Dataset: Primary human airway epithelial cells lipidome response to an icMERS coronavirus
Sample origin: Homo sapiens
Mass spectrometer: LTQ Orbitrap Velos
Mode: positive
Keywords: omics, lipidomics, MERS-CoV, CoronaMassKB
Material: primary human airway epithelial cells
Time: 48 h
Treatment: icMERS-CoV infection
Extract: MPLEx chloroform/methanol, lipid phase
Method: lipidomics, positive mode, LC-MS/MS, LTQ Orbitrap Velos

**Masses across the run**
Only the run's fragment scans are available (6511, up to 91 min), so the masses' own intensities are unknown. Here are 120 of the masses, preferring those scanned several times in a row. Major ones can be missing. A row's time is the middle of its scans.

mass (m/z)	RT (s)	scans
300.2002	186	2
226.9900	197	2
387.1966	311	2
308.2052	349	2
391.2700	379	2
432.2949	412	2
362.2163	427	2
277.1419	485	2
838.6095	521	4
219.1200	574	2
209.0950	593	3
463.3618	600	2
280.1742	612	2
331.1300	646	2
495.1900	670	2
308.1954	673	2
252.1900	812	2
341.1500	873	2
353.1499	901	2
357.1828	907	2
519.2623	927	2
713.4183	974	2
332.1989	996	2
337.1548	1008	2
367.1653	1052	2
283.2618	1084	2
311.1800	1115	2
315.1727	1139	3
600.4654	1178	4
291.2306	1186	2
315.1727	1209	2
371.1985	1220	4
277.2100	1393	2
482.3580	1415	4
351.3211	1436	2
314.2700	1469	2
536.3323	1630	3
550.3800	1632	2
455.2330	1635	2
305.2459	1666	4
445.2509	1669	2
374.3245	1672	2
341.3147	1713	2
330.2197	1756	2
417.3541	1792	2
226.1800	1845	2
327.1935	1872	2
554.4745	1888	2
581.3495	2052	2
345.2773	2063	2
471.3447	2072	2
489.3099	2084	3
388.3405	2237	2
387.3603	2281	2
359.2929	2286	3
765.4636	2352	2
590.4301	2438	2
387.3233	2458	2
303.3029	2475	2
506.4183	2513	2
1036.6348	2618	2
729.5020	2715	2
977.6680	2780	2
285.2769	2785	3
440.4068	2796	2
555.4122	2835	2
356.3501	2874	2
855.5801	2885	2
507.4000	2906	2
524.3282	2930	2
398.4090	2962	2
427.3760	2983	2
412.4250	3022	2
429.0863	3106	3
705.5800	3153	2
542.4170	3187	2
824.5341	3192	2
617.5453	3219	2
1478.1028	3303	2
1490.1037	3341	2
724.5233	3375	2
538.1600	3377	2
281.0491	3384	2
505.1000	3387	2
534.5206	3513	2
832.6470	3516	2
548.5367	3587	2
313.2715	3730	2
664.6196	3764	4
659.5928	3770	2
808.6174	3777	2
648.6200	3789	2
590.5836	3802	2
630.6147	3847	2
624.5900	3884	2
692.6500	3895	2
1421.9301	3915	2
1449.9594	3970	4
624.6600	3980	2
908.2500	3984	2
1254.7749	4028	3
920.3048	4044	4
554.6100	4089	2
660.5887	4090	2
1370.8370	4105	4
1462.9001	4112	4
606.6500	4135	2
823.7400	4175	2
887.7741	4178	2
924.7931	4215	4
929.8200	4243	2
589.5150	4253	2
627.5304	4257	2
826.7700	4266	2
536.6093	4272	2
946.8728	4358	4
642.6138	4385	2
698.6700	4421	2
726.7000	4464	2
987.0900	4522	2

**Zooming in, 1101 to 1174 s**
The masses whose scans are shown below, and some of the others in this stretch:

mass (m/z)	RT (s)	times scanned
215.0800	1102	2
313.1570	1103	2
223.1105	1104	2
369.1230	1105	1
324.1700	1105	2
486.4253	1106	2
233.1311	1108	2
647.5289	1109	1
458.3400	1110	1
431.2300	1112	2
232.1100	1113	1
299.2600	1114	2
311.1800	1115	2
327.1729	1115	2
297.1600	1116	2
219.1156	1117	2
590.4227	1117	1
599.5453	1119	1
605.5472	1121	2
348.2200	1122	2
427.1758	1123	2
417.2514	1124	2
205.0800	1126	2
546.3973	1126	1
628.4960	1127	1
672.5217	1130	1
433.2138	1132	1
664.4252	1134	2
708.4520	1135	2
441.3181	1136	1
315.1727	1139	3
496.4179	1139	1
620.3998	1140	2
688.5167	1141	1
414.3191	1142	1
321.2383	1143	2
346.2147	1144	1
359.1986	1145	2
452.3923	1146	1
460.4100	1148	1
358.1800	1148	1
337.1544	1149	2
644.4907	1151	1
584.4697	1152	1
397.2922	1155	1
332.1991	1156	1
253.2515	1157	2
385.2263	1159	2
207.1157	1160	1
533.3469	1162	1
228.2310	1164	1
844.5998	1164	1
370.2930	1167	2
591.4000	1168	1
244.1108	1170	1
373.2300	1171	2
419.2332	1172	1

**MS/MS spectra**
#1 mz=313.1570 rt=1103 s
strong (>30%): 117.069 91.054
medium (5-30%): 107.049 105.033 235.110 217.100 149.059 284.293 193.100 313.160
Best ion formula, uncertain: C23H21O+. A better scan would help confirm this. (p = 0.58).
Annotated peaks:
- 91.054: C7H7+
- 105.033: C7H5O+
- 107.049: C7H7O+
- 117.069: C9H9+
- 193.100: C15H13+
- 217.100: C17H13+ (loss of C6H8O)
- 235.110: C17H15O+ (loss of C6H6)
- 313.160: C23H21O+ (precursor)

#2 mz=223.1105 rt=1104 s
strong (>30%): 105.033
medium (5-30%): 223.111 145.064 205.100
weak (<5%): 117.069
Likely formula C16H14O ([M+H]+, ion C16H15O+). (p = 0.89).
Annotated peaks:
- 105.033: C7H5O+
- 145.064: C10H9O+ (loss of C6H6)
- 205.100: C16H13+ (loss of H2O)
- 223.111: C16H15O+ (precursor)

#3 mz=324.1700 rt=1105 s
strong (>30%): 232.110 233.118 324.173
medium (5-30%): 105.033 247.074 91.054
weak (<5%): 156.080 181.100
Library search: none. Candidate ion formulas, none certain: C19H22N3O2+ 0.27. By mass alone: 91.054 C7H7+.

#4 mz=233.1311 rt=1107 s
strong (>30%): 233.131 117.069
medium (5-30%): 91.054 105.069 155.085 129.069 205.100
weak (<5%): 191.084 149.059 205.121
Ion formula C18H17+; adduct and structure open. (p = 1.00).
Annotated peaks:
- 91.054: C7H7+
- 105.069: C8H9+
- 117.069: C9H9+
- 129.069: C10H9+
- 155.085: C12H11+ (loss of C6H6)
- 191.084: C15H11+ (loss of C3H6)
- 205.100: C16H13+ (loss of C2H4)
- 233.131: C18H17+ (precursor)

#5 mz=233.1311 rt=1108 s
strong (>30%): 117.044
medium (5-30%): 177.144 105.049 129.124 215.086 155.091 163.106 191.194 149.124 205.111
Ion formula C18H17+; adduct and structure open. A better scan would help confirm this. Some main peaks are unassigned, so the spectrum may be mixed.

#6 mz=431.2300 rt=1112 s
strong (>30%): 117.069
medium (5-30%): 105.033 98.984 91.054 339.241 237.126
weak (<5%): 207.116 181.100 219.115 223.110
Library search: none. Formula: undetermined. By mass alone: 117.069 C9H9+, 91.054 C7H7+.

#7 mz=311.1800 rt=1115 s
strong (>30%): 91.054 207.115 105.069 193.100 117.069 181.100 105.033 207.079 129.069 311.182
Best ion formula, uncertain: C24H23+. (p = 0.50).
Annotated peaks:
- 91.054: C7H7+
- 105.069: C8H9+
- 117.069: C9H9+
- 129.069: C10H9+
- 181.100: C14H13+
- 193.100: C15H13+
- 207.115: C16H15+

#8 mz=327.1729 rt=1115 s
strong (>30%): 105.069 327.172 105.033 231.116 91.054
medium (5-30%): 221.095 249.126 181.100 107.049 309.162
Likely formula C24H22O ([M+H]+, ion C24H23O+). (p = 0.83).
Annotated peaks:
- 91.054: C7H7+
- 105.033: C7H5O+
- 105.069: C8H9+
- 107.049: C7H7O+
- 181.100: C14H13+
- 221.095: C16H13O+
- 231.116: C18H15+ (loss of C6H8O)
- 249.126: C18H17O+ (loss of C6H6)
- 309.162: C24H21+ (loss of H2O)
- 327.172: C24H23O+ (precursor)

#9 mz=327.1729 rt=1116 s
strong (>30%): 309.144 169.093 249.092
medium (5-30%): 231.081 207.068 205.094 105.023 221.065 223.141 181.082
Ion formula C24H23O+; adduct and structure open. A better scan would help confirm this. Some main peaks are unassigned, so the spectrum may be mixed.

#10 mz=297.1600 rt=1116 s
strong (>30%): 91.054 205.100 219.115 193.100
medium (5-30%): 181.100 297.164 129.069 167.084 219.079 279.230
Best ion formula, uncertain: C18H21N2O2+. A better scan would help confirm this. (p = 0.66).
Annotated peaks:
- 91.054: C7H7+
- 129.069: C10H9+
- 167.084: C13H11+
- 181.100: C14H13+
- 193.100: C15H13+
- 205.100: C16H13+ (loss of C2H8N2O2)
- 219.079: C16H11O+
- 219.115: C17H15+ (loss of CH6N2O2)

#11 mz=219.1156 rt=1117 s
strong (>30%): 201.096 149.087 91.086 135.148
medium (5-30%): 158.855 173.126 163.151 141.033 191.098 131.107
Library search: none. Formula: undetermined. By mass alone: 91.086 C3H11N2O+.

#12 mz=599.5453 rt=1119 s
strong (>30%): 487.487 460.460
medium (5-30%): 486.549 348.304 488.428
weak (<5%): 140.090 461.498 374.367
Best ion formula, uncertain: C35H67N8+. A better scan would help confirm this.

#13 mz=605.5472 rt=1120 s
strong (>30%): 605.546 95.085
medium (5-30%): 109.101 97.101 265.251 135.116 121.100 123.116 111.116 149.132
Likely formula C39H74O5 ([M+H-H2O]+, ion C39H73O4+). (p = 0.95). Class: Glycerolipids.
Annotated peaks:
- 95.085: C7H11+
- 97.101: C7H13+
- 109.101: C8H13+
- 111.116: C8H15+
- 121.100: C9H13+
- 123.116: C9H15+
- 135.116: C10H15+
- 149.132: C11H17+
- 265.251: C18H33O+
- 605.546: C39H73O4+ (precursor)

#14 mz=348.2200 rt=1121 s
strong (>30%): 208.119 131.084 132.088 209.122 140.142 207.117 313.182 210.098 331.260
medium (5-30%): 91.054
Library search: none. Formula: undetermined. Neutral losses: H2O + NH3 to 313.182. By mass alone: 140.142 C9H18N+, 131.084 C10H11+, 91.054 C7H7+.

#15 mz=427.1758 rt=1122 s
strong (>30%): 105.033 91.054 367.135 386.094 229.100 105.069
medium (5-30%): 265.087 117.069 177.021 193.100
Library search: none. Formula: undetermined. By mass alone: 117.069 C9H9+, 105.069 C8H9+, 91.054 C7H7+.

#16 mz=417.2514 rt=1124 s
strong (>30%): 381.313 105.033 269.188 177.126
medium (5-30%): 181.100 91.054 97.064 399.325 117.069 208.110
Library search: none. Formula: undetermined. By mass alone: 117.069 C9H9+, 97.064 C6H9O+, 91.054 C7H7+.

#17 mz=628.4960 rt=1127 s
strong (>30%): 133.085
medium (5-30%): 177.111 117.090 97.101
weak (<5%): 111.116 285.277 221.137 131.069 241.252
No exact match. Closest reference: Polidocanol, CCCCCCCCCCCCOCCOCCOCCOCCOCCOCCOCCOCCOCCO ([M+NH4]+ 600.4681), shifted by +28.0313 (+C2H4). That gives C32H66O10 ([M+NH4]+). Probably C2H4 more (chain two carbons longer, or two methyls); the site is not known. The formula is firmer than the structure.
Annotated peaks:
- 97.101: C7H13+
- 111.116: C8H15+
- 117.090: C6H13O2+
- 131.069: C6H11O3+
- 133.085: C6H13O3+
- 177.111: C8H17O4+
- 221.137: C10H21O5+
- 241.252: C16H33O+
- 285.277: C18H37O2+

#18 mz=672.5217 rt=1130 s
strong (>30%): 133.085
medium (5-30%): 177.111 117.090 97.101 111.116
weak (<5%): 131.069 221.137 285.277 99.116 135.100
Tentatively CCCCCCCCCCCCCCOCCOCCOCCOCCOCCOCCOCCOCCOCCOCCO or a related isomer (C34H70O11, [M+NH4]+). (p = 0.52). Class: Organooxygen compounds.
Annotated peaks:
- 97.101: C7H13+
- 111.116: C8H15+
- 117.090: C6H13O2+
- 133.085: C6H13O3+
- 177.111: C8H17O4+
Possible structures for C34H70O11 [M+NH4]+ (probability):
- 30% CCCCCCCCCCCCCCOCCOCCOCCOCCOCCOCCOCCOCCOCCOCCO
- 70% something else

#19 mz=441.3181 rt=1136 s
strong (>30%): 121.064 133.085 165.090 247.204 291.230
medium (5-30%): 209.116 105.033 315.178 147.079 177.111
Tentatively CCCCCCCCCc1ccc(OCCOCCOCCOCCOCCO)cc1 or a related isomer (C25H44O6, [M+H]+). (p = 0.52). Class: Phenol ethers.
Annotated peaks:
- 105.033: C7H5O+
- 121.064: C8H9O+
- 147.079: C10H11O+
- 165.090: C10H13O2+
- 209.116: C12H17O3+
- 247.204: C17H27O+
- 291.230: C19H31O2+
- 315.178: C16H27O6+
Possible structures for C25H44O6 [M+H]+ (probability):
- 21% CCCCCCCCCc1ccc(OCCOCCOCCOCCOCCO)cc1
- 9% CCCCCCC(C)(C)c1ccc(OCCOCCOCCOCCOCCO)cc1
- 4% CCC(C)CCC(CC)c1ccc(OCCOCCOCCOCCOCCO)cc1
- 66% something else

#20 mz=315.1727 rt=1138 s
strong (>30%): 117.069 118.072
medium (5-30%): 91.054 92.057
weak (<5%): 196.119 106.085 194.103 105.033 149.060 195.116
Best ion formula, uncertain: C23H23O+. A better scan would help confirm this. (p = 0.76).
Annotated peaks:
- 91.054: C7H7+
- 117.069: C9H9+

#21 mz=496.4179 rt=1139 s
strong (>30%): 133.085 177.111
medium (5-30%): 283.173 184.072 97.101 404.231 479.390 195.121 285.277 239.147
Tentatively 3,6,9,12,15,18-Hexaoxadotriacontan-1-ol, CCCCCCCCCCCCCCOCCOCCOCCOCCOCCOCCO or a related isomer (C26H54O7, [M+NH4]+). (p = 0.50). Class: Organooxygen compounds.
Annotated peaks:
- 97.101: C7H13+
- 195.121: C8H19O5+
- 239.147: C10H23O6+
- 283.173: C12H27O7+
- 479.390: C26H55O7+ (loss of NH3)
Possible structures for C26H54O7 [M+NH4]+ (probability):
- 25% 3,6,9,12,15,18-Hexaoxadotriacontan-1-ol, CCCCCCCCCCCCCCOCCOCCOCCOCCOCCOCCO
- 7% CCCCCCCCCCCCC(C)OCCOCCOCCOCCOCCOCCO (in silico)
- 68% something else

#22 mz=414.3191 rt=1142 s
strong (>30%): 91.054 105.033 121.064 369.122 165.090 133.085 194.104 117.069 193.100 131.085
Likely formula C23H40O5 ([M+NH4]+, ion C23H44NO5+). A better scan would help confirm this. (p = 0.92).
Annotated peaks:
- 91.054: C7H7+
- 105.033: C7H5O+
- 117.069: C9H9+
- 121.064: C8H9O+
- 131.085: C10H11+
- 165.090: C10H13O2+
- 193.100: C15H13+
Possible structures for C23H40O5 [M+NH4]+ (probability):
- 17% CCCCCCC(C)(C)c1ccc(OCCOCCOCCOCCO)cc1
- 83% something else

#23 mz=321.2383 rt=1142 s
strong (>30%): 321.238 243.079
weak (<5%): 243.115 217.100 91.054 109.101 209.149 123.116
Best ion formula, uncertain: C18H34NaO3+. The call may need more than this one scan.

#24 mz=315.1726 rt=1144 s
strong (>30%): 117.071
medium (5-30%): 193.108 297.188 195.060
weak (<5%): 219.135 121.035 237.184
Best ion formula, uncertain: C23H23O+. A better scan would help confirm this.

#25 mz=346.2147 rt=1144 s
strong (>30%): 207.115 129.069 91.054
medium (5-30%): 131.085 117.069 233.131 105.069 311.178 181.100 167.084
Best ion formula, uncertain: C24H28NO+. (p = 0.82).
Annotated peaks:
- 91.054: C7H7+
- 105.069: C8H9+
- 117.069: C9H9+
- 129.069: C10H9+
- 131.085: C10H11+
- 167.084: C13H11+
- 181.100: C14H13+
- 207.115: C16H15+
- 233.131: C18H17+
- 311.178: C24H23+ (loss of H2O + NH3)

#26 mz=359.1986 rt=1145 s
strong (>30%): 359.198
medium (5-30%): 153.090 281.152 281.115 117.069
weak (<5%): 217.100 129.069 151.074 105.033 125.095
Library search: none. Formula: undetermined. Neutral losses: C6H6 to 281.152. By mass alone: 129.069 C10H9+, 117.069 C9H9+.

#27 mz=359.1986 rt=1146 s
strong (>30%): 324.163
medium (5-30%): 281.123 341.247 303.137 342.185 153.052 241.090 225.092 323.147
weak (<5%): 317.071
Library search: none. Formula: undetermined. Neutral losses: H2O + NH3 to 324.163, C4H8 to 303.137.

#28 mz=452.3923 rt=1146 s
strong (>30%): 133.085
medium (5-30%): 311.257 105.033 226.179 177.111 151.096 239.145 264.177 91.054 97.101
Likely formula C24H50O6 ([M+NH4]+, ion C24H54NO6+). (p = 0.73).
Annotated peaks:
- 91.054: C7H7+
- 97.101: C7H13+
- 105.033: C7H5O+
- 151.096: C6H15O4+
- 226.179: C13H24NO2+
Possible structures for C24H50O6 [M+NH4]+ (probability):
- 43% CCCCCCCCCCCCCCOCCOCCOCCOCCOCCO
- 8% CCCCCCCCOCCOCCOCCOCCOCCOCCCCCC
- 49% something else

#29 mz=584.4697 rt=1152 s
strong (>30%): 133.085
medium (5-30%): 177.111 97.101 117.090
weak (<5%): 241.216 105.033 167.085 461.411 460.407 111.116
Tentatively CCCCCCCCCCCCCCOCCOCCOCCOCCOCCOCCOCCOCCO or a related isomer (C30H62O9, [M+NH4]+). (p = 0.51). Class: Organooxygen compounds.
Annotated peaks:
- 97.101: C7H13+
- 105.033: C7H5O+
- 117.090: C6H13O2+
- 133.085: C6H13O3+
- 167.085: C13H11+
- 177.111: C8H17O4+
- 241.216: C15H29O2+
Possible structures for C30H62O9 [M+NH4]+ (probability):
- 34% CCCCCCCCCCCCCCOCCOCCOCCOCCOCCOCCOCCOCCO
- 66% something else

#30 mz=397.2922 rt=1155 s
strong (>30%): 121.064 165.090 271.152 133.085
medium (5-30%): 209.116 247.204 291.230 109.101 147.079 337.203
Tentatively nonoxynol 4, CCCCCCCCCc1ccc(OCCOCCOCCOCCO)cc1 or a related isomer (C23H40O5, [M+H]+). (p = 0.51).
Annotated peaks:
- 109.101: C8H13+
- 121.064: C8H9O+
- 147.079: C10H11O+
- 165.090: C10H13O2+
- 209.116: C12H17O3+
- 247.204: C17H27O+
- 271.152: C14H23O5+
- 291.230: C19H31O2+
Possible structures for C23H40O5 [M+H]+ (probability):
- 8% nonoxynol 4, CCCCCCCCCc1ccc(OCCOCCOCCOCCO)cc1
- 6% CCCCCCC(C)(C)c1ccc(OCCOCCOCCOCCO)cc1
- 86% something else

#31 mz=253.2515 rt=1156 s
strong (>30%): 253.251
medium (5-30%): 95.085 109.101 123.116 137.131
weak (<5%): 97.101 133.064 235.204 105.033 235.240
Ion formula C17H33O+; adduct and structure open. (p = 1.00).
Annotated peaks:
- 95.085: C7H11+
- 97.101: C7H13+
- 109.101: C8H13+
- 123.116: C9H15+
- 137.131: C10H17+
- 235.240: C17H31+ (loss of H2O)
- 253.251: C17H33O+ (precursor)

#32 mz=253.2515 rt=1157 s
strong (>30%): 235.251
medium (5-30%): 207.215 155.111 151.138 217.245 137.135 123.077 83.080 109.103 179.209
Ion formula C17H33O+; adduct and structure open. A better scan would help confirm this. Some main peaks are unassigned, so the spectrum may be mixed.

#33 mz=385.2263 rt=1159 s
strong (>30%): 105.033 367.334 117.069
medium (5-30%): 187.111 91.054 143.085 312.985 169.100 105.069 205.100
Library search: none. Formula: undetermined. By mass alone: 169.100 C13H13+, 143.085 C11H11+, 117.069 C9H9+, 105.069 C8H9+, 91.054 C7H7+.

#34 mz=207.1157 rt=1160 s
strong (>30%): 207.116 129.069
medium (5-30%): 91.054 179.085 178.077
Ion formula C16H15+; adduct and structure open. (p = 1.00).
Annotated peaks:
- 91.054: C7H7+
- 129.069: C10H9+ (loss of C6H6)
- 179.085: C14H11+ (loss of C2H4)
- 207.116: C16H15+ (precursor)

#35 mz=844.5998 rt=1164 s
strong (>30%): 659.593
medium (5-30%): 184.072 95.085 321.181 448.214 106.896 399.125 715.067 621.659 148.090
Level 3: PS 40:2 | C46H86NO10P | [M+H]+. Only the total of carbons and double bonds is known.
Annotated peaks:
- 95.085: C7H11+
- 321.181: C15H30O5P+
- 659.593: C43H79O4+

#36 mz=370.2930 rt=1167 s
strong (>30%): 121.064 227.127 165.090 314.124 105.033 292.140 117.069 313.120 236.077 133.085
Likely formula C21H36O4 ([M+NH4]+, ion C21H40NO4+). (p = 0.85).
Annotated peaks:
- 105.033: C7H5O+
- 117.069: C9H9+
- 121.064: C8H9O+
- 165.090: C10H13O2+
- 227.127: C12H19O4+

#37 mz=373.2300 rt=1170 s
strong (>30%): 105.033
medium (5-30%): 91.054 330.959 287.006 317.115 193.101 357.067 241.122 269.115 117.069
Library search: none. Formula: undetermined. By mass alone: 117.069 C9H9+, 91.054 C7H7+.

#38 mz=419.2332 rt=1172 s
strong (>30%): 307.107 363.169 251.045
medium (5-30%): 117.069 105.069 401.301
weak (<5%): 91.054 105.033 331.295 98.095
Likely formula C24H35O4P ([M+H]+, ion C24H36O4P+). (p = 0.94). Class: Organic phosphoric acids and derivatives.
Annotated peaks:
- 91.054: C7H7+
- 105.033: C7H5O+
- 105.069: C8H9+
- 117.069: C9H9+
- 251.045: C12H12O4P+
- 307.107: C16H20O4P+
- 363.169: C20H28O4P+ (loss of C4H8)
Possible structures for C24H35O4P [M+H]+ (probability):
- 20% CC(C)(C)c1ccc(OP(=O)(O)Oc2ccccc2C(C)(C)C)c(C(C)(C)C)c1
- 5% CC(C)(C)c1ccc(OP(=O)(O)Oc2ccc(C(C)(C)C)cc2C(C)(C)C)cc1 (in silico)
- 75% something else

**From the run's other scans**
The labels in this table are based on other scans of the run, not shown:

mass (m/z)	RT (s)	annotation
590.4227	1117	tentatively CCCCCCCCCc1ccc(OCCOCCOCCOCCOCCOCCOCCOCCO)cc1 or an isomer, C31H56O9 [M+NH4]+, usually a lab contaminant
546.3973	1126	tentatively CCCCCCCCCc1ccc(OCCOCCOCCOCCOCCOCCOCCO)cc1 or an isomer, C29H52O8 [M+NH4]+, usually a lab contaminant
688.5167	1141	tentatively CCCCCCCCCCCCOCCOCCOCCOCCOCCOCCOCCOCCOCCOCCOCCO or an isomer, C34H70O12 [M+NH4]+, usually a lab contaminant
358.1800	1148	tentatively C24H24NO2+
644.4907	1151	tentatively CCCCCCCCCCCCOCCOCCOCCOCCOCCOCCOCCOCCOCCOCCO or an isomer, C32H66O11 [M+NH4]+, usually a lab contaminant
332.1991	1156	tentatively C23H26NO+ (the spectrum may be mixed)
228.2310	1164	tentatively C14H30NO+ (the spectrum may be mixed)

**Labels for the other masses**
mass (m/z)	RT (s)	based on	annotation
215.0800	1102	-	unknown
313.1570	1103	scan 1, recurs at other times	tentatively C23H21O+ (perhaps background, or a peak's tail)
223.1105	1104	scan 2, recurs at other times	probably C16H14O [M+H]+ (perhaps background, or a peak's tail)
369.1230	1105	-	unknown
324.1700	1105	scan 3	unknown
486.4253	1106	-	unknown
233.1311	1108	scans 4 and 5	C18H17+
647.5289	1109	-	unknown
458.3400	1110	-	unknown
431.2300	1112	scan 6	unknown
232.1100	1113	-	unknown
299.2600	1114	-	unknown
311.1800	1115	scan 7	tentatively C24H23+
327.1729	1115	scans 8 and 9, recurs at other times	probably C24H22O [M+H]+ (perhaps background, or a peak's tail)
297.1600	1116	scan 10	tentatively C18H21N2O2+
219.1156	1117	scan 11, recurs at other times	unknown (perhaps background, or a peak's tail)
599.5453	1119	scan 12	tentatively C35H67N8+
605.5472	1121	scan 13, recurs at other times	probably C39H74O5 [M+H-H2O]+ (perhaps background, or a peak's tail)
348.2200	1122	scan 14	unknown
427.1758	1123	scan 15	unknown
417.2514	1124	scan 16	unknown
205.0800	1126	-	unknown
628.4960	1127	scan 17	probably C32H66O10 [M+NH4]+
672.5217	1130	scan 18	tentatively CCCCCCCCCCCCCCOCCOCCOCCOCCOCCOCCOCCOCCOCCOCCO or an isomer, C34H70O11 [M+NH4]+, usually a lab contaminant
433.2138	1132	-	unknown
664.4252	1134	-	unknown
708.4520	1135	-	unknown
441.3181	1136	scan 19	tentatively CCCCCCCCCc1ccc(OCCOCCOCCOCCOCCO)cc1 or an isomer, C25H44O6 [M+H]+, usually a lab contaminant
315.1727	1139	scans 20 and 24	tentatively C23H23O+
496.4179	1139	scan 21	tentatively 3,6,9,12,15,18-Hexaoxadotriacontan-1-ol or an isomer, C26H54O7 [M+NH4]+, usually a lab contaminant
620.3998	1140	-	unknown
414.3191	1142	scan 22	probably C23H40O5 [M+NH4]+
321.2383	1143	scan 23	tentatively C18H34NaO3+
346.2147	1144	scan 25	tentatively C24H28NO+
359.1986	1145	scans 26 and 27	unknown
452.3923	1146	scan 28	probably C24H50O6 [M+NH4]+
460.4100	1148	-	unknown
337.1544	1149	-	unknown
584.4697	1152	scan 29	tentatively CCCCCCCCCCCCCCOCCOCCOCCOCCOCCOCCOCCOCCO or an isomer, C30H62O9 [M+NH4]+, usually a lab contaminant
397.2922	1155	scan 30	tentatively nonoxynol 4 or an isomer, C23H40O5 [M+H]+, usually a lab contaminant
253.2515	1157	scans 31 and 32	C17H33O+
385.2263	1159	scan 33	unknown
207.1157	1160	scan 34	C16H15+
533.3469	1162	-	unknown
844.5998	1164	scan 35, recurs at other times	PS 40:2, C46H86NO10P [M+H]+ (perhaps background, or a peak's tail)
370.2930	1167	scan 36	probably C21H36O4 [M+NH4]+
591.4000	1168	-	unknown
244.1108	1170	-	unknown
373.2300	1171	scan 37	unknown
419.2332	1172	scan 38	probably C24H35O4P [M+H]+